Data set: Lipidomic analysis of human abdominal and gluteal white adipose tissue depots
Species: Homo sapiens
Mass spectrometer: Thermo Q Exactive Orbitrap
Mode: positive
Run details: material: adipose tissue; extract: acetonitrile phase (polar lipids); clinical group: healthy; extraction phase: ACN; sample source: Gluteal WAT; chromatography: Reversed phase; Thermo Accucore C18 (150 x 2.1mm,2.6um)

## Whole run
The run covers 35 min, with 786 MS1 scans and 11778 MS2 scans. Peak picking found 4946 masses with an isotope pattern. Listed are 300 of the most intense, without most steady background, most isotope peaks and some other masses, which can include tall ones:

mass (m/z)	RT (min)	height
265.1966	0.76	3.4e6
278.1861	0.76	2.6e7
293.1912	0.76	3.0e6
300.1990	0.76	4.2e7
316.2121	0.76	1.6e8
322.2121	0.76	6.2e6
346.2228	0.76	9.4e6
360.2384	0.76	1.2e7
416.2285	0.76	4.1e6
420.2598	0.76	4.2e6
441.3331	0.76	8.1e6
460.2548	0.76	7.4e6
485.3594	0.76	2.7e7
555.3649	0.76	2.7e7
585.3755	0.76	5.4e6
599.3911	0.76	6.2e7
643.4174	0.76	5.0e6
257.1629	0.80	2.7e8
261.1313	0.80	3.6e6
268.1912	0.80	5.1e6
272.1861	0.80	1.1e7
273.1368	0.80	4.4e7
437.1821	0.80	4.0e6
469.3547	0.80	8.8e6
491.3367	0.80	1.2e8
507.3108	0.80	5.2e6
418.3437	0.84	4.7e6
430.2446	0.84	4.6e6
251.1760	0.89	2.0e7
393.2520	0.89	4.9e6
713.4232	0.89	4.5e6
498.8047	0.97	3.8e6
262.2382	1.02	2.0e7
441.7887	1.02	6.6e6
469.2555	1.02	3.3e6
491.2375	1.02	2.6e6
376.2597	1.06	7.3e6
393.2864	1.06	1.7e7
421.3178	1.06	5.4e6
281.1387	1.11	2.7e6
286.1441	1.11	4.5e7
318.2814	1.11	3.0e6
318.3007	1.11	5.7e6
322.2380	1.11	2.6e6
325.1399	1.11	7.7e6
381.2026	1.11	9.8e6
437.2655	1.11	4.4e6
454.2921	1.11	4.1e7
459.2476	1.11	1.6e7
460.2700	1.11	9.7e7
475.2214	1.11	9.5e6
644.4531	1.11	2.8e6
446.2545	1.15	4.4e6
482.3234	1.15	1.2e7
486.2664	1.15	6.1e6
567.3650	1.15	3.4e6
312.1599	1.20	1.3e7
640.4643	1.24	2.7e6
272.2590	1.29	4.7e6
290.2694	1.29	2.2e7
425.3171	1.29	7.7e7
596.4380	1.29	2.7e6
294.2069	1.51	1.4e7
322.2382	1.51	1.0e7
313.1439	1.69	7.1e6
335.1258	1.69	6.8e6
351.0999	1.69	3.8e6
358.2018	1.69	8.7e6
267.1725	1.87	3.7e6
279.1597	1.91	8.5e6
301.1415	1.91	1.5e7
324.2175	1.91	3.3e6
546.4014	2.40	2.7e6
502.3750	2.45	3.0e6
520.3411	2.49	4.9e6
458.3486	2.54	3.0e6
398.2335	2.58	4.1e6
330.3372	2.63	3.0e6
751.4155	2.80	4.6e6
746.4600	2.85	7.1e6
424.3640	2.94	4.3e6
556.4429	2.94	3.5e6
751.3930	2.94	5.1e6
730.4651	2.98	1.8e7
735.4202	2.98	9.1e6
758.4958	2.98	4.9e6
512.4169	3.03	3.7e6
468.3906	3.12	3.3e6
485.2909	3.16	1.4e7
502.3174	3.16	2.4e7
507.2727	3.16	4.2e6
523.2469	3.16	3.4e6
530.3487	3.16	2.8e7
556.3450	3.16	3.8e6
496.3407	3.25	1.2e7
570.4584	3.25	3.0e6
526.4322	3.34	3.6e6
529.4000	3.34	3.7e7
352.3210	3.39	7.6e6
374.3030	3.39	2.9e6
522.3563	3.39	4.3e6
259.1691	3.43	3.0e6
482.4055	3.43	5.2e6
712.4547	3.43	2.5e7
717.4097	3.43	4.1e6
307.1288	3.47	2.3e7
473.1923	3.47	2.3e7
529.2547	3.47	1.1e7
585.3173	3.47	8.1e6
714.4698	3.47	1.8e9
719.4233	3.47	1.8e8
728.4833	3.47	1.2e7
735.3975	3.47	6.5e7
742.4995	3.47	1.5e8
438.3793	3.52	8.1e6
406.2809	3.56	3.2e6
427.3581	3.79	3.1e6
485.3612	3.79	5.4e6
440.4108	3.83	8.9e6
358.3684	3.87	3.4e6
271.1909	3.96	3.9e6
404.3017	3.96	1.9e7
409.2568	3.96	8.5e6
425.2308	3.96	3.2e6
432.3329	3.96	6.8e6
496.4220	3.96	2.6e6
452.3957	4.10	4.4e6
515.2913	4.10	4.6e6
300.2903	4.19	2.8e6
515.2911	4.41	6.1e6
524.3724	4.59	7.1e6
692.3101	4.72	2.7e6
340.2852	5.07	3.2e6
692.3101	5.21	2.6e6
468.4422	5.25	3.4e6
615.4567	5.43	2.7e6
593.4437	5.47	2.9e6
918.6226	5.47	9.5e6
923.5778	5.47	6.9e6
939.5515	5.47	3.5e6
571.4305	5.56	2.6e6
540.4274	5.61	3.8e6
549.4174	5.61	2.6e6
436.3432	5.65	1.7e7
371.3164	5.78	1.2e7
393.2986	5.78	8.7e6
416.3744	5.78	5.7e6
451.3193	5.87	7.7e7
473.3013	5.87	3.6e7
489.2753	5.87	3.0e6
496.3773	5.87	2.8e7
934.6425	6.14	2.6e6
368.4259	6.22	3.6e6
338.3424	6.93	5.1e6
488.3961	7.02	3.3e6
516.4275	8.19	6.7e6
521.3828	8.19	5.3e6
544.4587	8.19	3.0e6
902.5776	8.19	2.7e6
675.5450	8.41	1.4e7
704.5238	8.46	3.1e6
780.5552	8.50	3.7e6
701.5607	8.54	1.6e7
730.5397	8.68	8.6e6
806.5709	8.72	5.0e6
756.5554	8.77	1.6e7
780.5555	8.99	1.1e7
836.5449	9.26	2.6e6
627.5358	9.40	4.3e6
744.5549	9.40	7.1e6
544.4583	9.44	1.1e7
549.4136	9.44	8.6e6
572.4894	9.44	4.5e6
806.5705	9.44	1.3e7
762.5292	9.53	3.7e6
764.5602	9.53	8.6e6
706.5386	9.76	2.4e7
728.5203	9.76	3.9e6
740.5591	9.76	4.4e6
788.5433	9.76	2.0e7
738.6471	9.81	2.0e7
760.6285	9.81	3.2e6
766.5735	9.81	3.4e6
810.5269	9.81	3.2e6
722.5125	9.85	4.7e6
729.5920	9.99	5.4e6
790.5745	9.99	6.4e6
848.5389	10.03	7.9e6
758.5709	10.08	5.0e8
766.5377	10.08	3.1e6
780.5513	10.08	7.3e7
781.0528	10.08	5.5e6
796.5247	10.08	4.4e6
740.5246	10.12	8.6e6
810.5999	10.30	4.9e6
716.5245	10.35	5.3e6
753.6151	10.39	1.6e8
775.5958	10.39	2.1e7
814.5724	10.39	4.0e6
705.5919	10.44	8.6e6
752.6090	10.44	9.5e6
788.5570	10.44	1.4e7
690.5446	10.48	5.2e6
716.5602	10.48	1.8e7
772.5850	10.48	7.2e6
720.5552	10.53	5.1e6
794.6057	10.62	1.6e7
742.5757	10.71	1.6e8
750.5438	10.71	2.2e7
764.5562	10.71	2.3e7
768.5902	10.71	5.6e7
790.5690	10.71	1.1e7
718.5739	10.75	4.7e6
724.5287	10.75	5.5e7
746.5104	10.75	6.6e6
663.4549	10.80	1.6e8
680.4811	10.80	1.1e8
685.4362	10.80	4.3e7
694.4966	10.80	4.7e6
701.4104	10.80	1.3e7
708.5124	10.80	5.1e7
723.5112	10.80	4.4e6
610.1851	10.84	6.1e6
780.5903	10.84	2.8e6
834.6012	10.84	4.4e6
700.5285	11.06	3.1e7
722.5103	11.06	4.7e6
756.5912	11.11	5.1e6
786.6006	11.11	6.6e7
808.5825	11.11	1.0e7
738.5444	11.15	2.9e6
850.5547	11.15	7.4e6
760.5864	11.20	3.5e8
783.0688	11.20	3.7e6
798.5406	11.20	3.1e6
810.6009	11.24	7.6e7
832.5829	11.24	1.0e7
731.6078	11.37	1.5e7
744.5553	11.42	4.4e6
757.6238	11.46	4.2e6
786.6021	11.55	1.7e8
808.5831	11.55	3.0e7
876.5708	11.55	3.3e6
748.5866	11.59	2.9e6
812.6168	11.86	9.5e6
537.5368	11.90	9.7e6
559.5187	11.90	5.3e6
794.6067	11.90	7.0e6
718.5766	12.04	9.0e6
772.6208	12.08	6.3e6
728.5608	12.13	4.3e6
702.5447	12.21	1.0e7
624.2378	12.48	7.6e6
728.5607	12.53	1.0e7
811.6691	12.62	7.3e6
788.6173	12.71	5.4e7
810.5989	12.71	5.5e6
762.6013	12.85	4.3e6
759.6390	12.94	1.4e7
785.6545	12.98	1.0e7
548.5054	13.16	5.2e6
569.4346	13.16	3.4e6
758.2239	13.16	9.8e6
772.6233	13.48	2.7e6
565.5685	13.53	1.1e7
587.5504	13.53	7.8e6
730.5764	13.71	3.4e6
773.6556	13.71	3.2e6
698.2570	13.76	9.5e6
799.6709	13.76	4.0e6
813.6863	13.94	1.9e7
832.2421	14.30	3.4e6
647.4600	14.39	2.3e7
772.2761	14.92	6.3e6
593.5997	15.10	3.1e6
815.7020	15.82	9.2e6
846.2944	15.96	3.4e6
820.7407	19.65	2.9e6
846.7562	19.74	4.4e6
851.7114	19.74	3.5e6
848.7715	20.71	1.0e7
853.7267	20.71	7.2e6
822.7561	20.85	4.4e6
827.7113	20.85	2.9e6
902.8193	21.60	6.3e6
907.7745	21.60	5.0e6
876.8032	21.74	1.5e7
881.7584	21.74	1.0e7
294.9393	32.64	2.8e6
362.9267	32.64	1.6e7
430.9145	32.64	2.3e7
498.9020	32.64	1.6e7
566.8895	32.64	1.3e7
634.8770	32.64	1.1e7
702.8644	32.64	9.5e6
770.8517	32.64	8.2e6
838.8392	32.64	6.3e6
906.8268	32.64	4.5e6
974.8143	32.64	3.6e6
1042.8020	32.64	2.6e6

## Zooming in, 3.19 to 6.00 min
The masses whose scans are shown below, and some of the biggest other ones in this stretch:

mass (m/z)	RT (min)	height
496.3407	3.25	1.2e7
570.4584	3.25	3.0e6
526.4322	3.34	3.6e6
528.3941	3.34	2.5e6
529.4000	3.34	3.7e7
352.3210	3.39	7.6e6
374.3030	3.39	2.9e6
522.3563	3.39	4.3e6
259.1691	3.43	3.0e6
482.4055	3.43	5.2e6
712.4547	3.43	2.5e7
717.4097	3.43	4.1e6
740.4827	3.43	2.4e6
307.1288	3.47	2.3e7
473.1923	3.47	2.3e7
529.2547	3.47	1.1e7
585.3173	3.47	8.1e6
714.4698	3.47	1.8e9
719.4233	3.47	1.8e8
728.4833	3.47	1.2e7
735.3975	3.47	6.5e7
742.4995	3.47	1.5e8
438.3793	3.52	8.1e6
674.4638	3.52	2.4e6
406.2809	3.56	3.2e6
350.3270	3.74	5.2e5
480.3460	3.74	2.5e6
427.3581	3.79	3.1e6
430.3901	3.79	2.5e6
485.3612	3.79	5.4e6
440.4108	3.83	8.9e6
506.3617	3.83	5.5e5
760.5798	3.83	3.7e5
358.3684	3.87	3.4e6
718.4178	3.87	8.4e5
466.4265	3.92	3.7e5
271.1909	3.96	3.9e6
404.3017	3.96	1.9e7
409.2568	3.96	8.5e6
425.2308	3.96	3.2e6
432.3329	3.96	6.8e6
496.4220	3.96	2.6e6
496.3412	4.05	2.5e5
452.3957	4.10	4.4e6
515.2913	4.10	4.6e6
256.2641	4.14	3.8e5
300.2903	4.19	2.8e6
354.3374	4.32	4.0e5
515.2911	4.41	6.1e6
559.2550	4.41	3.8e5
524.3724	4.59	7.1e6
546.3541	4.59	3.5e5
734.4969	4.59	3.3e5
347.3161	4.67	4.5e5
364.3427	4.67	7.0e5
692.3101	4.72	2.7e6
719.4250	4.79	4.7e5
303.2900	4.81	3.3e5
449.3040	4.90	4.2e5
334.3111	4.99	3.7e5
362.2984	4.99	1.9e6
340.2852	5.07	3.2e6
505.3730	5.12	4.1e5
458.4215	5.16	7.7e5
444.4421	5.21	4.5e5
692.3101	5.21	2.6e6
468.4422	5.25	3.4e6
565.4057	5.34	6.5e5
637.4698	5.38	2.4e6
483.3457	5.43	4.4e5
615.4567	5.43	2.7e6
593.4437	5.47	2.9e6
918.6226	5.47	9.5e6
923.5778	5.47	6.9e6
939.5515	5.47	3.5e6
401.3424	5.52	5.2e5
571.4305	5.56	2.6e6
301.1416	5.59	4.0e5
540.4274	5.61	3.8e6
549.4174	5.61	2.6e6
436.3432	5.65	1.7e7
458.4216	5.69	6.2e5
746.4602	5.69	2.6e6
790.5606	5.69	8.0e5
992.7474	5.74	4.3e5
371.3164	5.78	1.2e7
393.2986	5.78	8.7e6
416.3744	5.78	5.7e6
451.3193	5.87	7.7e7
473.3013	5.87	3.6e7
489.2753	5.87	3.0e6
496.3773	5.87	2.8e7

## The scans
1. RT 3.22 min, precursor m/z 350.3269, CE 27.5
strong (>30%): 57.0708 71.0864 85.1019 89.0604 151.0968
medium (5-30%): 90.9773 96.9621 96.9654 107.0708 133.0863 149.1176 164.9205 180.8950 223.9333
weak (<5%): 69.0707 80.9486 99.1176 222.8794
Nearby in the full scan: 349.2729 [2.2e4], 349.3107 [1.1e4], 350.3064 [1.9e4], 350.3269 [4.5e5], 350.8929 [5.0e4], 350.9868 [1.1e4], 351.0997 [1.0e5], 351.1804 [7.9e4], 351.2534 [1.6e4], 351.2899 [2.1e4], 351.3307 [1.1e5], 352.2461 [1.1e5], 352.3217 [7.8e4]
Likely formula C19H40O4 ([M+NH4]+, ion C19H44NO4+). Estimated probability 0.90.
Structure candidates for C19H40O4 [M+NH4]+, most likely first:
- 2-[2-(2-tridecoxyethoxy)ethoxy]ethanol, CCCCCCCCCCCCCOCCOCCOCCO: 49%
- 2-[2-(2-tridecan-2-yloxyethoxy)ethoxy]ethanol, CCCCCCCCCCCC(C)OCCOCCOCCO: 5%
- none of these: 46%
Fragment ions:
- m/z 57.0708 C4H9+
- m/z 69.0707 C5H9+
- m/z 71.0864 C5H11+
- m/z 85.1019 C6H13+
- m/z 99.1176 C7H15+
- m/z 107.0708 C4H11O3+
- m/z 149.1176 C7H17O3+
- m/z 151.0968 C6H15O4+

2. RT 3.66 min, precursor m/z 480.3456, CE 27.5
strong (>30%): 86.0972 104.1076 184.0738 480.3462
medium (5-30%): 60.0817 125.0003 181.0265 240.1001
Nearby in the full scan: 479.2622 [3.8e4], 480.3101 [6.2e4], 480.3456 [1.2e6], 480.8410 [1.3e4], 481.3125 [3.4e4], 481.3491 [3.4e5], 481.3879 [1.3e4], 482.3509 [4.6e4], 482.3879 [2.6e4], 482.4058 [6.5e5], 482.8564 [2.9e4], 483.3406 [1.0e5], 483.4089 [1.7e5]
Ion formula C24H51NO6P+; adduct and structure open. Estimated probability 1.00. Likely class: Glycerophospholipids.
Fragment ions:
- m/z 60.0817 C3H10N+
- m/z 86.0972 C5H12N+
- m/z 104.1076 C5H14NO+
- m/z 125.0003 C2H6O4P+
- m/z 181.0265 C5H10O5P+
- m/z 184.0738 C5H15NO4P+
- m/z 240.1001 C8H19NO5P+
- m/z 480.3462 C24H51NO6P+ precursor

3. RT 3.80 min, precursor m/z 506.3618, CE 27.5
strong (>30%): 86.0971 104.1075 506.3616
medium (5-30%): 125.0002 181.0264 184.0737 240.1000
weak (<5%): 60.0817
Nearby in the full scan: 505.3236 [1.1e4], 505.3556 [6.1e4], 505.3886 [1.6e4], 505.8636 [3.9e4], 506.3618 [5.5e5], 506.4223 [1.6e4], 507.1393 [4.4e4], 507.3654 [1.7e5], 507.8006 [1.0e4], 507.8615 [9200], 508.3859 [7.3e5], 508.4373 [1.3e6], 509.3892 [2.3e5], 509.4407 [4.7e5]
Lipid LPC O-18:2 (C26H52NO6P, [M+H]+); chains and positions are not fixed. Estimated probability 0.91.
Fragment ions:
- m/z 60.0817 C3H10N+
- m/z 86.0971 C5H12N+
- m/z 104.1075 C5H14NO+
- m/z 125.0002 C2H6O4P+
- m/z 181.0264 C5H10O5P+
- m/z 184.0737 C5H15NO4P+
- m/z 240.1000 C8H19NO5P+
- m/z 506.3616 C26H53NO6P+ precursor

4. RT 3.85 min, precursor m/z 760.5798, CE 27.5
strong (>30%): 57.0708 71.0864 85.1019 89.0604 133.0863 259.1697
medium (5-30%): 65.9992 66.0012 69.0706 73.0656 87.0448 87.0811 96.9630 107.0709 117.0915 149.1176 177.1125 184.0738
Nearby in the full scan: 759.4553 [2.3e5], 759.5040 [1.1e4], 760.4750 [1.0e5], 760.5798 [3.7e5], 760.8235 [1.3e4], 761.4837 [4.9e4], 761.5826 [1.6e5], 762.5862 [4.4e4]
Tentatively CCCCCCCCCCCCCCOCCOCCOCCOCCOCCOCCOCCOCCOCCOCCOCCOCCO or a related isomer (C38H78O13, [M+NH4]+). Estimated probability 0.52.
Structure candidates for C38H78O13 [M+NH4]+, most likely first:
- CCCCCCCCCCCCCCOCCOCCOCCOCCOCCOCCOCCOCCOCCOCCOCCOCCO: 40%
- CCCCCCCCCCCCOCCOCCOCCOCCOCCOCCOCCOCCOCCOCCOCCOCCOCC: 7%
- none of these: 53%
Fragment ions:
- m/z 57.0708 C4H9+
- m/z 69.0706 C5H9+
- m/z 71.0864 C5H11+
- m/z 73.0656 C4H9O+
- m/z 85.1019 C6H13+
- m/z 87.0448 C4H7O2+
- m/z 87.0811 C5H11O+
- m/z 89.0604 C4H9O2+
- m/z 107.0709 C4H11O3+
- m/z 117.0915 C6H13O2+
- m/z 133.0863 C6H13O3+
- m/z 149.1176 C7H17O3+
- m/z 177.1125 C8H17O4+
- m/z 259.1697 C17H23O2+

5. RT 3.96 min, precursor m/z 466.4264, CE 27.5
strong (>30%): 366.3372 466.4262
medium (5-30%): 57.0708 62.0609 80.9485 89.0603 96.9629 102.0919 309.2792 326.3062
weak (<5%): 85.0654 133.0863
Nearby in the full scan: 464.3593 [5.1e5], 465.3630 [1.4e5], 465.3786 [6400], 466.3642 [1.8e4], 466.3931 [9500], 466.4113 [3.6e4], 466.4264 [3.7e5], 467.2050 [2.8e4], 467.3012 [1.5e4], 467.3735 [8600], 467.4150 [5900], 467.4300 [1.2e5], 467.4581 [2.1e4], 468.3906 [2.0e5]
Likely formula C29H55NO3 ([M+H]+, ion C29H56NO3+). Estimated probability 0.92.
Structure candidates for C29H55NO3 [M+H]+, most likely first:
- CCCCCCCCC=CCCCCCCCC(=O)OCCN1C(C)(C)CC(O)CC1(C)C (in silico): 17%
- none of these: 83%
Fragment ions:
- m/z 57.0708 C4H9+
- m/z 62.0609 C2H8NO+
- m/z 85.0654 C5H9O+
- m/z 102.0919 C5H12NO+
- m/z 309.2792 C20H37O2+
- m/z 326.3062 C20H40NO2+
- m/z 366.3372 C23H44NO2+
- m/z 466.4262 C29H56NO3+ precursor

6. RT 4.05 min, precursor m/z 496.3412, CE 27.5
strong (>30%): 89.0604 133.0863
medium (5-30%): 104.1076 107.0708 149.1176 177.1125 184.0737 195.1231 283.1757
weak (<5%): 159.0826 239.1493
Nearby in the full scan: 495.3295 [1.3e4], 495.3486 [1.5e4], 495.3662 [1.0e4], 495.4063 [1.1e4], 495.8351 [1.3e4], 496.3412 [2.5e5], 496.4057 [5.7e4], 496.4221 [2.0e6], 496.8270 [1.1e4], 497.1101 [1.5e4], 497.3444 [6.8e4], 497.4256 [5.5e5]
Ion formula C24H51NO7P+; adduct and structure open. Estimated probability 0.98.
Fragment ions:
- m/z 104.1076 C5H14NO+
- m/z 107.0708 C4H11O3+
- m/z 149.1176 C7H17O3+
- m/z 184.0737 C5H15NO4P+

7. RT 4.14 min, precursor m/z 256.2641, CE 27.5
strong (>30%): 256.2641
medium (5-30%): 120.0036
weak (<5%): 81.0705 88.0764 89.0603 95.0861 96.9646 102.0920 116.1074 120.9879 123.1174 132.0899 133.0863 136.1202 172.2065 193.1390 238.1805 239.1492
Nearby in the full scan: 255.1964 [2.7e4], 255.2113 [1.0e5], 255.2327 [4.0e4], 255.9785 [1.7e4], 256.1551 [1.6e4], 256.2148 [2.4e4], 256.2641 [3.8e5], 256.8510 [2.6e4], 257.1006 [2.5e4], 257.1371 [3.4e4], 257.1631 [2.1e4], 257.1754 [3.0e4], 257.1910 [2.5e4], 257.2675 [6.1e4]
Likely formula C16H33NO ([M+H]+, ion C16H34NO+).

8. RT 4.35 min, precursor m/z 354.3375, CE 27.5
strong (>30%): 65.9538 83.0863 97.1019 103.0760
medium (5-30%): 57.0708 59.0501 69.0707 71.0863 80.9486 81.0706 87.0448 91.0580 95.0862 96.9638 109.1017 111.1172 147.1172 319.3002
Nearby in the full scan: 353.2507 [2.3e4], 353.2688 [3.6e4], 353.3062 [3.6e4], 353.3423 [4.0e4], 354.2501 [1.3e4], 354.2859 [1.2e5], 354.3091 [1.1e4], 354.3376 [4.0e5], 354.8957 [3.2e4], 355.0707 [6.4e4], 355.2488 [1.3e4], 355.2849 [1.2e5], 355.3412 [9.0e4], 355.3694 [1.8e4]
Ion formula C22H44NO2+; adduct and structure open. Estimated probability 0.99.
Fragment ions:
- m/z 57.0708 C4H9+
- m/z 59.0501 C3H7O+
- m/z 69.0707 C5H9+
- m/z 71.0863 C5H11+
- m/z 81.0706 C6H9+
- m/z 83.0863 C6H11+
- m/z 87.0448 C4H7O2+
- m/z 95.0862 C7H11+
- m/z 97.1019 C7H13+
- m/z 103.0760 C5H11O2+
- m/z 109.1017 C8H13+
- m/z 111.1172 C8H15+
- m/z 147.1172 C11H15+
- m/z 319.3002 C22H39O+

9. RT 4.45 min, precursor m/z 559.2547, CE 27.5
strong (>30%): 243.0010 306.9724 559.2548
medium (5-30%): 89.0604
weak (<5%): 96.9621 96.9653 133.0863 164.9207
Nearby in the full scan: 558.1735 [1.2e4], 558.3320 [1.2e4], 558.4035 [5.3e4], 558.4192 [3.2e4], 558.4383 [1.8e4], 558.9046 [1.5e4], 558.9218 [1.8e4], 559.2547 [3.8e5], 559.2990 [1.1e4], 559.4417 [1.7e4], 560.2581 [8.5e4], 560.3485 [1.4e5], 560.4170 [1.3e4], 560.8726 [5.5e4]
Small ions: 133.0863 C6H13O3+, 89.0604 C4H9O2+. No formula scored well. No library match.

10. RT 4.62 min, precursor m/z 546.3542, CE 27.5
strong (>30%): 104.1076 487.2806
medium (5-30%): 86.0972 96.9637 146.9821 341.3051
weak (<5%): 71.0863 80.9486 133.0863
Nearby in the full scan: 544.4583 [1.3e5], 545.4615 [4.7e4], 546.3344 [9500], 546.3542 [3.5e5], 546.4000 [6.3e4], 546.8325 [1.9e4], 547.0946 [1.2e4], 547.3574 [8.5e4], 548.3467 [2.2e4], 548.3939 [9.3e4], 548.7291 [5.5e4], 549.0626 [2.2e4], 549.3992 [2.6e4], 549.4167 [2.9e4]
LPC 18:0, C26H54NO7P, [M+Na]+ (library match).
Fragment ions:
- m/z 86.0972 C5H12N+
- m/z 104.1076 C5H14NO+
- m/z 146.9821 C2H5NaO4P+
- m/z 341.3051 C21H41O3+
- m/z 487.2806 C23H45NaO7P+

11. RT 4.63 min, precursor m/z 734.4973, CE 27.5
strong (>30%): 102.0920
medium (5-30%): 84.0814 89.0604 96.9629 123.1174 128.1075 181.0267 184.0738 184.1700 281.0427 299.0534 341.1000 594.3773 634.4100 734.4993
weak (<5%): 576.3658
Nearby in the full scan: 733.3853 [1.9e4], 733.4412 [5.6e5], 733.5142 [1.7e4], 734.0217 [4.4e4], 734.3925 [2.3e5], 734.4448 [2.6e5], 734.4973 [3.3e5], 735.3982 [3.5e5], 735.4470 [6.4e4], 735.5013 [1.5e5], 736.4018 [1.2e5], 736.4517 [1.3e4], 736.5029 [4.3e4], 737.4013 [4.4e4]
Best ion formula, uncertain: C38H73NO10P+. Estimated probability 0.61. The spectrum may be mixed.
Fragment ions:
- m/z 84.0814 C5H10N+
- m/z 102.0920 C5H12NO+
- m/z 123.1174 C9H15+
- m/z 128.1075 C7H14NO+
- m/z 181.0267 C5H10O5P+
- m/z 184.0738 C5H15NO4P+
- m/z 184.1700 C11H22NO+
- m/z 281.0427 C9H14O8P+
- m/z 299.0534 C9H16O9P+
- m/z 341.1000 C12H22O9P+
- m/z 576.3658 C29H55NO8P+
- m/z 594.3773 C29H57NO9P+
- m/z 634.4100 C32H61NO9P+
- m/z 734.4993 C38H73NO10P+ precursor

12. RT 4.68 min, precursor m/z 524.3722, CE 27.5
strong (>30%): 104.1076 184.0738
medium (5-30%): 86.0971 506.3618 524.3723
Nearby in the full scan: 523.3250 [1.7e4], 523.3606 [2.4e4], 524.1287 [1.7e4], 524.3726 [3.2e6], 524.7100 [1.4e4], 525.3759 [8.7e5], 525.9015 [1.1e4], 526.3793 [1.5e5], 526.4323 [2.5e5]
Appears at about the same time as scan 10, and the two masses fit one molecule, C26H54NO7P, as [M+Na]+ there and [M+H]+ here. LPC 18:0, C26H54NO7P, [M+H]+; lysophosphatidylcholine by its class-specific fragments. The spectrum gives chain length, not branching or attachment site.
Fragment ions:
- m/z 86.0971 C5H12N+
- m/z 104.1076 C5H14NO+
- m/z 184.0738 C5H15NO4P+
- m/z 506.3618 C26H53NO6P+
- m/z 524.3723 C26H55NO7P+ precursor

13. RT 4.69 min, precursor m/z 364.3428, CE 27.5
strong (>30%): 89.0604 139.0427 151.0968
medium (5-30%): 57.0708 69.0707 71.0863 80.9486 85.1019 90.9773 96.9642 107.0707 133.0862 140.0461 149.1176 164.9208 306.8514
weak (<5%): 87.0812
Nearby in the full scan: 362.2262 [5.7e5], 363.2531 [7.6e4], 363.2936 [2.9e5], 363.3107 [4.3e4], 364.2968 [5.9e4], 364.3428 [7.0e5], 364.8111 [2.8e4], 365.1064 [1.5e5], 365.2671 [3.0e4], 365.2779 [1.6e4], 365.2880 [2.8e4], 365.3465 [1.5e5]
Likely formula C20H42O4 ([M+NH4]+, ion C20H46NO4+). Estimated probability 0.90. Likely class: Organooxygen compounds.
Structure candidates for C20H42O4 [M+NH4]+, most likely first:
- 2-[2-(2-tetradecoxyethoxy)ethoxy]ethanol, CCCCCCCCCCCCCCOCCOCCOCCO: 52%
- 2-[2-(2-tetradecan-2-yloxyethoxy)ethoxy]ethanol, CCCCCCCCCCCCC(C)OCCOCCOCCO: 7%
- none of these: 41%
Fragment ions:
- m/z 57.0708 C4H9+
- m/z 69.0707 C5H9+
- m/z 71.0863 C5H11+
- m/z 85.1019 C6H13+
- m/z 87.0812 C5H11O+
- m/z 107.0707 C4H11O3+
- m/z 149.1176 C7H17O3+
- m/z 151.0968 C6H15O4+

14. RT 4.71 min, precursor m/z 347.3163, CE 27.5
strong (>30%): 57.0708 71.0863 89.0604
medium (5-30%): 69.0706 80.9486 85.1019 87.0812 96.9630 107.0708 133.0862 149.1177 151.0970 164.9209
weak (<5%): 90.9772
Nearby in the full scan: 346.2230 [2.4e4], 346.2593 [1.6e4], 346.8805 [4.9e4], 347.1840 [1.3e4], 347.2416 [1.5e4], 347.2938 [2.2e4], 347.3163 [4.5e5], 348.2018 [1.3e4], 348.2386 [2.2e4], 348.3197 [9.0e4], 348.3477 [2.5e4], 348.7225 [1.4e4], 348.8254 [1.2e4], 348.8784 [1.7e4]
Comes out with scan 13, and the two masses fit one molecule, C20H42O4, as [M+NH4]+ there and [M+H]+ here. Tentatively 2-[2-(2-tetradecoxyethoxy)ethoxy]ethanol, CCCCCCCCCCCCCCOCCOCCOCCO or a related isomer (C20H42O4, [M+H]+). Estimated probability 0.69.
Fragment ions:
- m/z 57.0708 C4H9+
- m/z 69.0706 C5H9+
- m/z 71.0863 C5H11+
- m/z 85.1019 C6H13+
- m/z 87.0812 C5H11O+
- m/z 107.0708 C4H11O3+
- m/z 149.1177 C7H17O3+
- m/z 151.0970 C6H15O4+

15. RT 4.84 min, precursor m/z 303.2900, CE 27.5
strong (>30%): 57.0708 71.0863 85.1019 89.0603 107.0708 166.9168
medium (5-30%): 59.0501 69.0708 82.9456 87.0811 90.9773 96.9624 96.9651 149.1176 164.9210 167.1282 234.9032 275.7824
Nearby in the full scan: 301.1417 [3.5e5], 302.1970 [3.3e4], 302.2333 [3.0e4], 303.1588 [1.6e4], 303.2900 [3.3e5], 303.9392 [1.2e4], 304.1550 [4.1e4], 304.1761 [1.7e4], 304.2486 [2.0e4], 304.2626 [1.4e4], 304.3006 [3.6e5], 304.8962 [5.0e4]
Likely formula C18H38O3 ([M+H]+, ion C18H39O3+). Estimated probability 0.98.
Structure candidates for C18H38O3 [M+H]+, most likely first:
- 2-(2-tetradecoxyethoxy)ethanol, CCCCCCCCCCCCCCOCCOCCO: 49%
- none of these: 51%
Fragment ions:
- m/z 57.0708 C4H9+
- m/z 59.0501 C3H7O+
- m/z 69.0708 C5H9+
- m/z 71.0863 C5H11+
- m/z 85.1019 C6H13+
- m/z 87.0811 C5H11O+
- m/z 107.0708 C4H11O3+
- m/z 149.1176 C7H17O3+

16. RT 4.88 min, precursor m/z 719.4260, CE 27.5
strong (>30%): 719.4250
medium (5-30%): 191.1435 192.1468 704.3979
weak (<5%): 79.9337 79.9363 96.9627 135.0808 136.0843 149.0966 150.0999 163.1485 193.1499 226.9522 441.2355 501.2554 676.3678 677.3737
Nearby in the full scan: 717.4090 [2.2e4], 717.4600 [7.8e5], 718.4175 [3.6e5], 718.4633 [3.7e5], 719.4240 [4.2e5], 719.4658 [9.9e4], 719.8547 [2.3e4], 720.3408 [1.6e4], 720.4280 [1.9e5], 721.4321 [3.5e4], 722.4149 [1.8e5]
Likely Antioxidant 697, CC(C)(C)c1cc(CCC(=O)OCCNC(=O)C(=O)NCCOC(=O)CCc2cc(C(C)(C)C)c(O)c(C(C)(C)C)c2)cc(C(C)(C)C)c1O (C40H60N2O8, [M+Na]+). Estimated probability 0.78. Likely class: Carboxylic acids and derivatives. Another ion of the same compound would help confirm this.
Fragment ions:
- m/z 135.0808 C9H11O+
- m/z 149.0966 C10H13O+
- m/z 163.1485 C12H19+
- m/z 191.1435 C13H19O+
- m/z 719.4250 C40H60N2NaO8+ precursor

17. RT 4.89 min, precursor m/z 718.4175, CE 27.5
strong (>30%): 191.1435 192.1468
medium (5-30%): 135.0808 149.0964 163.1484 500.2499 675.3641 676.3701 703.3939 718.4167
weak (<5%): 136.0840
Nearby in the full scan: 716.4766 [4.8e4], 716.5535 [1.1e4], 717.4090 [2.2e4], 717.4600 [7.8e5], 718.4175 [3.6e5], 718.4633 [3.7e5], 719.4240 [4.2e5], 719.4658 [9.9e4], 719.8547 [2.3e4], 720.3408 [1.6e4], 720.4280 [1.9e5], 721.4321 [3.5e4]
Small ions: 163.1484 C12H19+, 149.0964 C10H13O+, 135.0808 C9H11O+. No formula scored well. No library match. The spectrum may be mixed.

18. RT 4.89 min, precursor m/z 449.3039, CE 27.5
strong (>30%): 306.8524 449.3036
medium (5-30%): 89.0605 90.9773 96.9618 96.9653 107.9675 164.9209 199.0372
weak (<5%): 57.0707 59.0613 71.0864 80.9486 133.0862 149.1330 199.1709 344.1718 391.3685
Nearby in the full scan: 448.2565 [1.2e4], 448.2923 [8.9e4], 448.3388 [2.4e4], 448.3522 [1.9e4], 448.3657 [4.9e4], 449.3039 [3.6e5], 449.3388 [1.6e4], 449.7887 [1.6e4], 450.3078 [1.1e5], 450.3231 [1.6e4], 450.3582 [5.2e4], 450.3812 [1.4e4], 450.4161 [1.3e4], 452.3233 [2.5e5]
Small ions: 149.1330 C11H17+, 133.0862 C6H13O3+, 89.0605 C4H9O2+. Often a marker: 89.0605 (polyethylene glycol unit); isomers are possible. No formula scored well. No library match.

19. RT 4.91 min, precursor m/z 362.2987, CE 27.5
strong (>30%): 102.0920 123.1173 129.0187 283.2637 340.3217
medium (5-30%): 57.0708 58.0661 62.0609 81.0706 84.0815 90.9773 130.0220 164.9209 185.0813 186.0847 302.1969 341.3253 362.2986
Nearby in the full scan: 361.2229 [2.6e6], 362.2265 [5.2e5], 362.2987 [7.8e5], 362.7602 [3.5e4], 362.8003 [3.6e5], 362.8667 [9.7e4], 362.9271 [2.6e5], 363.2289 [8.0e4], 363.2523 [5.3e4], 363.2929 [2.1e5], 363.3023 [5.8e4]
Reads as multiply charged ion. Another ion of the same compound would help confirm this. Estimated probability 0.90.

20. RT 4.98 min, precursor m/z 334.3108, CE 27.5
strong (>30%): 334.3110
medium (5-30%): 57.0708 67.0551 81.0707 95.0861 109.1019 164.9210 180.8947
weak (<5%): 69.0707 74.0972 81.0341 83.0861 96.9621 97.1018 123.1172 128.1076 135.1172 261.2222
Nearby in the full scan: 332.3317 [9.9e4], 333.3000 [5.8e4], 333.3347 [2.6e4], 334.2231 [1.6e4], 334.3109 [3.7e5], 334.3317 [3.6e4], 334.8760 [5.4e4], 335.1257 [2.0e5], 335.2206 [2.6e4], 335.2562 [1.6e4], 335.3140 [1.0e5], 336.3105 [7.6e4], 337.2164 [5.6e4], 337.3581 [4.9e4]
Ion formula C22H40NO+; adduct and structure open. Estimated probability 0.93.
Fragment ions:
- m/z 57.0708 C4H9+
- m/z 67.0551 C5H7+
- m/z 69.0707 C5H9+
- m/z 74.0972 C4H12N+
- m/z 81.0341 C5H5O+
- m/z 81.0707 C6H9+
- m/z 83.0861 C6H11+
- m/z 95.0861 C7H11+
- m/z 97.1018 C7H13+
- m/z 109.1019 C8H13+
- m/z 123.1172 C9H15+
- m/z 128.1076 C7H14NO+
- m/z 135.1172 C10H15+
- m/z 261.2222 C18H29O+
- m/z 334.3110 C22H40NO+ precursor

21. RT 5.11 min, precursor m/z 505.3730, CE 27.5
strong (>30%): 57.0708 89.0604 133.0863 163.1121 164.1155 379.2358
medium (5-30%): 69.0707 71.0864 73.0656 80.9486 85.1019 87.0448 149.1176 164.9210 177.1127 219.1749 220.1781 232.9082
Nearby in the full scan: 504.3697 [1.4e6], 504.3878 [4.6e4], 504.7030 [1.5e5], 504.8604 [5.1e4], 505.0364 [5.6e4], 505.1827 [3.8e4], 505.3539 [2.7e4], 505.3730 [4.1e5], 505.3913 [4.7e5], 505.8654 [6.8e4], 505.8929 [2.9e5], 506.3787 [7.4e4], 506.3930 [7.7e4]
Small ions: 163.1121 C11H15O+, 149.1176 C7H17O3+, 133.0863 C6H13O3+, 89.0604 C4H9O2+, 87.0448 C4H7O2+, 85.1019 C6H13+. Often a marker: 133.0863 (polyethylene glycol unit), 89.0604 (polyethylene glycol unit); isomers are possible. Formula candidates: C27H53O8+ 0.24. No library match. The spectrum may be mixed.

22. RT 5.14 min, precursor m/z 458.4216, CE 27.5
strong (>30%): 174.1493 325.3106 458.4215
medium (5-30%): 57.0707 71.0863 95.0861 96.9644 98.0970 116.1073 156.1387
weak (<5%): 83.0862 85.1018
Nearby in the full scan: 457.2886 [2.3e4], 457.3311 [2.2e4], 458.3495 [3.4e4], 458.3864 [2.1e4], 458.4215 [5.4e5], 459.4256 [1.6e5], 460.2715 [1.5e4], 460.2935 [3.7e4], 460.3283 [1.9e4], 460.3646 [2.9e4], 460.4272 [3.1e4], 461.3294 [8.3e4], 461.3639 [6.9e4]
Ion formula C27H56NO4+; adduct and structure open. Estimated probability 0.99. Likely class: Fatty Acyls.
Fragment ions:
- m/z 57.0707 C4H9+
- m/z 71.0863 C5H11+
- m/z 83.0862 C6H11+
- m/z 85.1018 C6H13+
- m/z 95.0861 C7H11+
- m/z 98.0970 C6H12N+
- m/z 116.1073 C6H14NO+
- m/z 156.1387 C9H18NO+
- m/z 174.1493 C9H20NO2+
- m/z 325.3106 C21H41O2+
- m/z 458.4215 C27H56NO4+ precursor

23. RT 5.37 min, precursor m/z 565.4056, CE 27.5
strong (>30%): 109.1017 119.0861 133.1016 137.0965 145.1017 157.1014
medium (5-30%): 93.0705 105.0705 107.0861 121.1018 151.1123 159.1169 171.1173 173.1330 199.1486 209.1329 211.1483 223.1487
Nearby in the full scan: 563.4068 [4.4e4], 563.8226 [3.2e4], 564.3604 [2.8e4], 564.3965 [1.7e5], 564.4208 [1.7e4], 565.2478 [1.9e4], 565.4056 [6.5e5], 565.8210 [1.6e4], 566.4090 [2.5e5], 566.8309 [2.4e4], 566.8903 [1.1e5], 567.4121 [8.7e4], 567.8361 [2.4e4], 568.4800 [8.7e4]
Likely formula C40H52O2 ([M+H]+, ion C40H53O2+). Estimated probability 0.96.
Structure candidates for C40H52O2 [M+H]+, most likely first:
- CC(C#CC1=C(C)CC(O)CC1(C)C)=CC=CC(C)=CC=CC=C(C)C=CC=C(C)C#CC1C(C)=CC(O)CC1(C)C: 16%
- none of these: 84%
Fragment ions:
- m/z 93.0705 C7H9+
- m/z 105.0705 C8H9+
- m/z 107.0861 C8H11+
- m/z 109.1017 C8H13+
- m/z 119.0861 C9H11+
- m/z 121.1018 C9H13+
- m/z 133.1016 C10H13+
- m/z 137.0965 C9H13O+
- m/z 145.1017 C11H13+
- m/z 151.1123 C10H15O+
- m/z 157.1014 C12H13+
- m/z 159.1169 C12H15+
- m/z 171.1173 C13H15+
- m/z 173.1330 C13H17+
- m/z 199.1486 C15H19+
- m/z 209.1329 C16H17+
- m/z 211.1483 C16H19+
- m/z 223.1487 C17H19+

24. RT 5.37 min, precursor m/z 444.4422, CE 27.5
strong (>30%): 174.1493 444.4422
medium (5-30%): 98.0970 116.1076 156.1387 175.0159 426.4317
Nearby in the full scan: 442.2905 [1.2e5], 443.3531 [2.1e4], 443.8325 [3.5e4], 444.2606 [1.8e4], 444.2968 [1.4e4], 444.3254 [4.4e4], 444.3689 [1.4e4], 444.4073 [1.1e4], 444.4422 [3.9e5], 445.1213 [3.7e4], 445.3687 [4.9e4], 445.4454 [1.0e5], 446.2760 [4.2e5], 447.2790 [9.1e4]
Likely formula C27H57NO3 ([M+H]+, ion C27H58NO3+). Estimated probability 0.97.
Structure candidates for C27H57NO3 [M+H]+, most likely first:
- CCCCCCCCCCCCCCCCCCOC(C)CN(CC(C)O)CC(C)O (in silico): 10%
- none of these: 90%
Fragment ions:
- m/z 98.0970 C6H12N+
- m/z 116.1076 C6H14NO+
- m/z 156.1387 C9H18NO+
- m/z 174.1493 C9H20NO2+
- m/z 426.4317 C27H56NO2+
- m/z 444.4422 C27H58NO3+ precursor

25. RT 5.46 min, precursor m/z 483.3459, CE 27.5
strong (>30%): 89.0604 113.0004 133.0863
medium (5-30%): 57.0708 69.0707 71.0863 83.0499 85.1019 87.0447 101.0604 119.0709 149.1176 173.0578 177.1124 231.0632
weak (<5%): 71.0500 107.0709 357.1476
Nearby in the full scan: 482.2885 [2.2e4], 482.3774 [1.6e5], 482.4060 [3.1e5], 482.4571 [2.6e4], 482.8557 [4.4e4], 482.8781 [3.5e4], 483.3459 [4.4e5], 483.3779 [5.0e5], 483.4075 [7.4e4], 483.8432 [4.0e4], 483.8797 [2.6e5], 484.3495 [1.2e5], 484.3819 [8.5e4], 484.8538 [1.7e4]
Best ion formula, uncertain: C29H48NaO4+. The call may need more than this one scan. Estimated probability 0.69. The spectrum may be mixed.
Fragment ions:
- m/z 57.0708 C4H9+
- m/z 69.0707 C5H9+
- m/z 71.0500 C4H7O+
- m/z 71.0863 C5H11+
- m/z 83.0499 C5H7O+
- m/z 85.1019 C6H13+
- m/z 87.0447 C4H7O2+
- m/z 101.0604 C5H9O2+
- m/z 107.0709 C4H11O3+
- m/z 119.0709 C5H11O3+
- m/z 149.1176 C7H17O3+
- m/z 173.0578 C9H10NaO2+
- m/z 231.0632 C11H12NaO4+

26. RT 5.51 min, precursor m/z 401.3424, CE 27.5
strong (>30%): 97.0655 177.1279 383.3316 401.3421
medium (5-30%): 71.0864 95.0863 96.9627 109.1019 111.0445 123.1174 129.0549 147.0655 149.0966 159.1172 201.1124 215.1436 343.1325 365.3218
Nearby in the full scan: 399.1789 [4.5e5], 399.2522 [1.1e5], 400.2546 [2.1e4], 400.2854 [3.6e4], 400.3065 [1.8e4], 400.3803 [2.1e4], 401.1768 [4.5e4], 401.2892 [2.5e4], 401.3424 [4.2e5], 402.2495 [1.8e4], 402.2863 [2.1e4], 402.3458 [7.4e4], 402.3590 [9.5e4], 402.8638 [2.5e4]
Ion formula C27H45O2+; adduct and structure open. Estimated probability 1.00. Likely class: Steroids and steroid derivatives.
Fragment ions:
- m/z 71.0864 C5H11+
- m/z 95.0863 C7H11+
- m/z 97.0655 C6H9O+
- m/z 109.1019 C8H13+
- m/z 111.0445 C6H7O2+
- m/z 123.1174 C9H15+
- m/z 149.0966 C10H13O+
- m/z 159.1172 C12H15+
- m/z 177.1279 C12H17O+
- m/z 215.1436 C15H19O+
- m/z 365.3218 C27H41+
- m/z 383.3316 C27H43O+
- m/z 401.3421 C27H45O2+ precursor

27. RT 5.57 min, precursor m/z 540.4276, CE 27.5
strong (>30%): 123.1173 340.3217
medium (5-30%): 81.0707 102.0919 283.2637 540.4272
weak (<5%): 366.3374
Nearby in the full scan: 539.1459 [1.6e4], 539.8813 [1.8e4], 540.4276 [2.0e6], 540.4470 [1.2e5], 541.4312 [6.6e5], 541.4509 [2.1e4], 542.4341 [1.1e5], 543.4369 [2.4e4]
Ion formula C31H58NO6+; adduct and structure open. Estimated probability 0.99.
Fragment ions:
- m/z 81.0707 C6H9+
- m/z 102.0919 C5H12NO+
- m/z 123.1173 C9H15+
- m/z 283.2637 C18H35O2+
- m/z 340.3217 C21H42NO2+
- m/z 366.3374 C23H44NO2+
- m/z 540.4272 C31H58NO6+ precursor

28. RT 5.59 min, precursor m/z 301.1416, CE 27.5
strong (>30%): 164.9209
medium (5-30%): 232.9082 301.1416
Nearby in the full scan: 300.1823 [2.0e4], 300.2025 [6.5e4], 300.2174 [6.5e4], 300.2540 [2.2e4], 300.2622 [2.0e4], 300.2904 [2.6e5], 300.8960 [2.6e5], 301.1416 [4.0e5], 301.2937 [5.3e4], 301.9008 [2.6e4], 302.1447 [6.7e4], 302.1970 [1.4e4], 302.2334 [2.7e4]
Ion formula C16H22NaO4+; adduct and structure open. Another ion of the same compound would help confirm this. Much of the strong signal is not assigned to this ion.

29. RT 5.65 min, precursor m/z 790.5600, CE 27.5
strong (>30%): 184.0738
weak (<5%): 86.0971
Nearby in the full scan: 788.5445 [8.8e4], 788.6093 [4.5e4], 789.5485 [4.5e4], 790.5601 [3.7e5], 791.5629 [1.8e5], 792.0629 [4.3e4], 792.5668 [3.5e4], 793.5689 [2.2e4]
Ion formula C42H81NO10P+; adduct and structure open. Estimated probability 0.99.
Fragment ions:
- m/z 86.0971 C5H12N+
- m/z 184.0738 C5H15NO4P+

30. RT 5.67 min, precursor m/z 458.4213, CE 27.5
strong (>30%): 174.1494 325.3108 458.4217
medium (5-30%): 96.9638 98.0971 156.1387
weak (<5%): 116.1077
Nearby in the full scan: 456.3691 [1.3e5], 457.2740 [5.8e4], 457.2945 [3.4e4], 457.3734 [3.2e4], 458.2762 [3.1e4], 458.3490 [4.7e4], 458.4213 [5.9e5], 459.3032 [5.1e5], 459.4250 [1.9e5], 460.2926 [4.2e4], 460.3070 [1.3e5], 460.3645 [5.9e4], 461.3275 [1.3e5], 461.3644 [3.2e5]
Ion formula C27H56NO4+; adduct and structure open. Estimated probability 0.99.
Fragment ions:
- m/z 98.0971 C6H12N+
- m/z 116.1077 C6H14NO+
- m/z 156.1387 C9H18NO+
- m/z 174.1494 C9H20NO2+
- m/z 325.3108 C21H41O2+
- m/z 458.4217 C27H56NO4+ precursor

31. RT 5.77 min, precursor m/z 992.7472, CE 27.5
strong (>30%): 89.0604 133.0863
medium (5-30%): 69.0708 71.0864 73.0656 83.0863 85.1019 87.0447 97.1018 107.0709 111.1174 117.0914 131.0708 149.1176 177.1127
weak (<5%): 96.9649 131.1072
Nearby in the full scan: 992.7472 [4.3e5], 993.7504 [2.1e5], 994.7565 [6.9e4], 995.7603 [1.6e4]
Likely formula C50H102O17 ([M+NH4]+, ion C50H106NO17+). Estimated probability 0.88.
Structure candidates for C50H102O17 [M+NH4]+, most likely first:
- CCCCCCCCCCCCCCCCCCOCCOCCOCCOCCOCCOCCOCCOCCOCCOCCOCCOCCOCCOCCOCCOCCO: 52%
- CC(C)CCCCCCCCCCCCCCCOCCOCCOCCOCCOCCOCCOCCOCCOCCOCCOCCOCCOCCOCCOCCOCCO: 4%
- none of these: 44%
Fragment ions:
- m/z 69.0708 C5H9+
- m/z 71.0864 C5H11+
- m/z 73.0656 C4H9O+
- m/z 83.0863 C6H11+
- m/z 85.1019 C6H13+
- m/z 87.0447 C4H7O2+
- m/z 89.0604 C4H9O2+
- m/z 97.1018 C7H13+
- m/z 107.0709 C4H11O3+
- m/z 111.1174 C8H15+
- m/z 117.0914 C6H13O2+
- m/z 131.0708 C6H11O3+
- m/z 131.1072 C7H15O2+
- m/z 133.0863 C6H13O3+
- m/z 149.1176 C7H17O3+
- m/z 177.1127 C8H17O4+

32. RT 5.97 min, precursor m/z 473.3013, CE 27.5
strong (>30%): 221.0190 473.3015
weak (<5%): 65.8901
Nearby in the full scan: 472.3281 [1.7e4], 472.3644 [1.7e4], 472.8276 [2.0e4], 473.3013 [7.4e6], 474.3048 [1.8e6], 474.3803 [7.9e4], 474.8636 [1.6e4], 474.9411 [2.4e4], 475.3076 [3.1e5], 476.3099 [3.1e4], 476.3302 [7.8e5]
Formula candidates: C23H47NaO6P+ 0.09. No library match.

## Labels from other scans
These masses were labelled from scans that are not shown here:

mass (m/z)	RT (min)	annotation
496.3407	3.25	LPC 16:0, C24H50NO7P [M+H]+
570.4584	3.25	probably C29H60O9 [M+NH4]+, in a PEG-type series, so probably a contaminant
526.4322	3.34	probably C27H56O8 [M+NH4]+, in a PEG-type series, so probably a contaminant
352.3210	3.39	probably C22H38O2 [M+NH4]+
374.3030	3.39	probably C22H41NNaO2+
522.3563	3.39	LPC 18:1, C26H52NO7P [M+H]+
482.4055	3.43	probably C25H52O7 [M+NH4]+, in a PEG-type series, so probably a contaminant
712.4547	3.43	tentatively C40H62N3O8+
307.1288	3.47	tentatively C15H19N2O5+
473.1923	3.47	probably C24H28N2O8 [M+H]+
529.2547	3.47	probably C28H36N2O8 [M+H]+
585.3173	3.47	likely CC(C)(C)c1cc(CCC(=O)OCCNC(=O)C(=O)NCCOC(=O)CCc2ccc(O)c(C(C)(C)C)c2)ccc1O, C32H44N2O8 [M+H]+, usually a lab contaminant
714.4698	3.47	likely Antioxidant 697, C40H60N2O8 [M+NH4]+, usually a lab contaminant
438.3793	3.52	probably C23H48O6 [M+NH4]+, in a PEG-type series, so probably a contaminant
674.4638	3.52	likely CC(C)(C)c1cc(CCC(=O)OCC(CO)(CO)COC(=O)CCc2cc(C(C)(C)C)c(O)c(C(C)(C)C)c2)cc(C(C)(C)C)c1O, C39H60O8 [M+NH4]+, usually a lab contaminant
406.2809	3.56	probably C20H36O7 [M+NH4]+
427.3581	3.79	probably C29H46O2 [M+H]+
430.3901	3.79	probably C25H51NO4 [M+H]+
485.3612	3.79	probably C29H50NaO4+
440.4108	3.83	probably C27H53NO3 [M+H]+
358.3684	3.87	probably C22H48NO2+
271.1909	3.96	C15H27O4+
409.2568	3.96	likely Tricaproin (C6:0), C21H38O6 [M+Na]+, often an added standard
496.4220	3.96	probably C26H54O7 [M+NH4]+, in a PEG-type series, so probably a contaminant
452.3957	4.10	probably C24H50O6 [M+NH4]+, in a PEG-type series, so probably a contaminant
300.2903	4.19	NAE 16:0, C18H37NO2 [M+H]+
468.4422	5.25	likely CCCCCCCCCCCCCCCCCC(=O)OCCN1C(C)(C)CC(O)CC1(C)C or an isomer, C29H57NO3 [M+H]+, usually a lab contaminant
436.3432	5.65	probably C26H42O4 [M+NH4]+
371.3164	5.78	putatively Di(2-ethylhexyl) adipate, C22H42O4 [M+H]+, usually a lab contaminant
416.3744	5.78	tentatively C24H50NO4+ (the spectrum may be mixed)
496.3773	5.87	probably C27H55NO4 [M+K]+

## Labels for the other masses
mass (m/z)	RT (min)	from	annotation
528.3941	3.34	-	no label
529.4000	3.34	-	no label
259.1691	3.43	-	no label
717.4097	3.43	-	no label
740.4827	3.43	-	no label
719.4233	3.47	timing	probably [M+Na]+ of the molecule that gives 714.4698 (likely Antioxidant 697), usually a lab contaminant
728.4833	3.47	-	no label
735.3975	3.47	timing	probably [M+K]+ of the molecule that gives 714.4698 (likely Antioxidant 697), usually a lab contaminant
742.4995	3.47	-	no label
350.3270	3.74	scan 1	probably C19H40O4 [M+NH4]+, in a PEG-type series, so probably a contaminant
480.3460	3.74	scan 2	C24H51NO6P+
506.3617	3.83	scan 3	LPC O-18:2, C26H52NO6P [M+H]+
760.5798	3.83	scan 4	tentatively CCCCCCCCCCCCCCOCCOCCOCCOCCOCCOCCOCCOCCOCCOCCOCCOCCO or an isomer, C38H78O13 [M+NH4]+, usually a lab contaminant
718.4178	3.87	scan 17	no label
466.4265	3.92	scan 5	probably C29H55NO3 [M+H]+
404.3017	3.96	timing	probably [M+NH4]+ of the molecule that gives 409.2568 (likely Tricaproin (C6:0)), often an added standard
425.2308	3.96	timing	probably [M+K]+ of the molecule that gives 409.2568 (likely Tricaproin (C6:0)), often an added standard
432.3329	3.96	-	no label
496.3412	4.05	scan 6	C24H51NO7P+
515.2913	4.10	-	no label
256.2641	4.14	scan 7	probably C16H33NO [M+H]+
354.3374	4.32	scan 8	C22H44NO2+
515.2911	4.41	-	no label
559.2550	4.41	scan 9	no label
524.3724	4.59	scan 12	LPC 18:0, C26H54NO7P [M+H]+
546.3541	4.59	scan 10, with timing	probably [M+Na]+ of the molecule that gives 524.3724 (LPC 18:0)
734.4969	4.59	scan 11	tentatively C38H73NO10P+ (the spectrum may be mixed)
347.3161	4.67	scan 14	tentatively 2-[2-(2-tetradecoxyethoxy)ethoxy]ethanol or an isomer, C20H42O4 [M+H]+, usually a lab contaminant
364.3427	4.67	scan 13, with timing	probably [M+NH4]+ of the molecule that gives 347.3161 (tentatively 2-[2-(2-tetradecoxyethoxy)ethoxy]ethanol or an isomer), usually a lab contaminant
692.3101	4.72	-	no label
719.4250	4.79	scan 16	likely Antioxidant 697, C40H60N2O8 [M+Na]+, usually a lab contaminant
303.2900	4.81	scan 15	probably C18H38O3 [M+H]+
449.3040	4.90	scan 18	no label
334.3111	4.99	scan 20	C22H40NO+
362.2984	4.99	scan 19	probably a multiply charged ion
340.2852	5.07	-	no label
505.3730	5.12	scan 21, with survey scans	probably an isotope peak of 504.3697
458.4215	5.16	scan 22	C27H56NO4+
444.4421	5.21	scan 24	probably C27H57NO3 [M+H]+
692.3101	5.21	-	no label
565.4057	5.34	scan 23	probably C40H52O2 [M+H]+
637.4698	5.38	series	probably a PEG-type polymer or detergent, in a series 44.026 Da apart in neutral mass
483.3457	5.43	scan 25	tentatively C29H48NaO4+ (the spectrum may be mixed)
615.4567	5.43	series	probably a PEG-type polymer or detergent, in a series 44.026 Da apart in neutral mass
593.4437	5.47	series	probably a PEG-type polymer or detergent, in a series 44.026 Da apart in neutral mass
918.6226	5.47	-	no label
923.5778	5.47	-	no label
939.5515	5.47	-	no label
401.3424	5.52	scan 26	C27H45O2+
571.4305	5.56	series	probably a PEG-type polymer or detergent, in a series 44.026 Da apart in neutral mass
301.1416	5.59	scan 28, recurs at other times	probably C16H22NaO4+ (the spectrum may be mixed) (perhaps background, or a peak's tail)
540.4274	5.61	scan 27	C31H58NO6+
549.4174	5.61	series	probably a PEG-type polymer or detergent, in a series 44.026 Da apart in neutral mass
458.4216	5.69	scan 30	C27H56NO4+
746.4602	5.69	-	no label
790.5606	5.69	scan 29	C42H81NO10P+
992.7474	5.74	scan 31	probably C50H102O17 [M+NH4]+, in a PEG-type series, so probably a contaminant
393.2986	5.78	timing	probably [M+Na]+ of the molecule that gives 371.3164 (putatively Di(2-ethylhexyl) adipate), usually a lab contaminant
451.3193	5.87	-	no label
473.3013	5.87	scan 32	no label
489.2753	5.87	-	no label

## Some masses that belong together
- At 3.47 min, 3 masses probably come from one molecule, likely Antioxidant 697 (C40H60N2O8), usually a lab contaminant: 714.4698 [M+NH4]+, 719.4233 [M+Na]+ and 735.3975 [M+K]+.
- At 3.96 min, 3 masses probably come from one molecule, likely Tricaproin (C6:0) (C21H38O6), often an added standard: 409.2568 [M+Na]+, 404.3017 [M+NH4]+ and 425.2308 [M+K]+.
- At 4.59 min, 2 masses probably come from one molecule, LPC 18:0 (C26H54NO7P): 524.3724 [M+H]+ and 546.3541 [M+Na]+.
- At 4.67 min, 2 masses probably come from one molecule, tentatively 2-[2-(2-tetradecoxyethoxy)ethoxy]ethanol or an isomer (C20H42O4), usually a lab contaminant: 347.3161 [M+H]+ and 364.3427 [M+NH4]+.
- At 5.78 min, 2 masses probably come from one molecule, putatively Di(2-ethylhexyl) adipate (C22H42O4), usually a lab contaminant: 371.3164 [M+H]+ and 393.2986 [M+Na]+.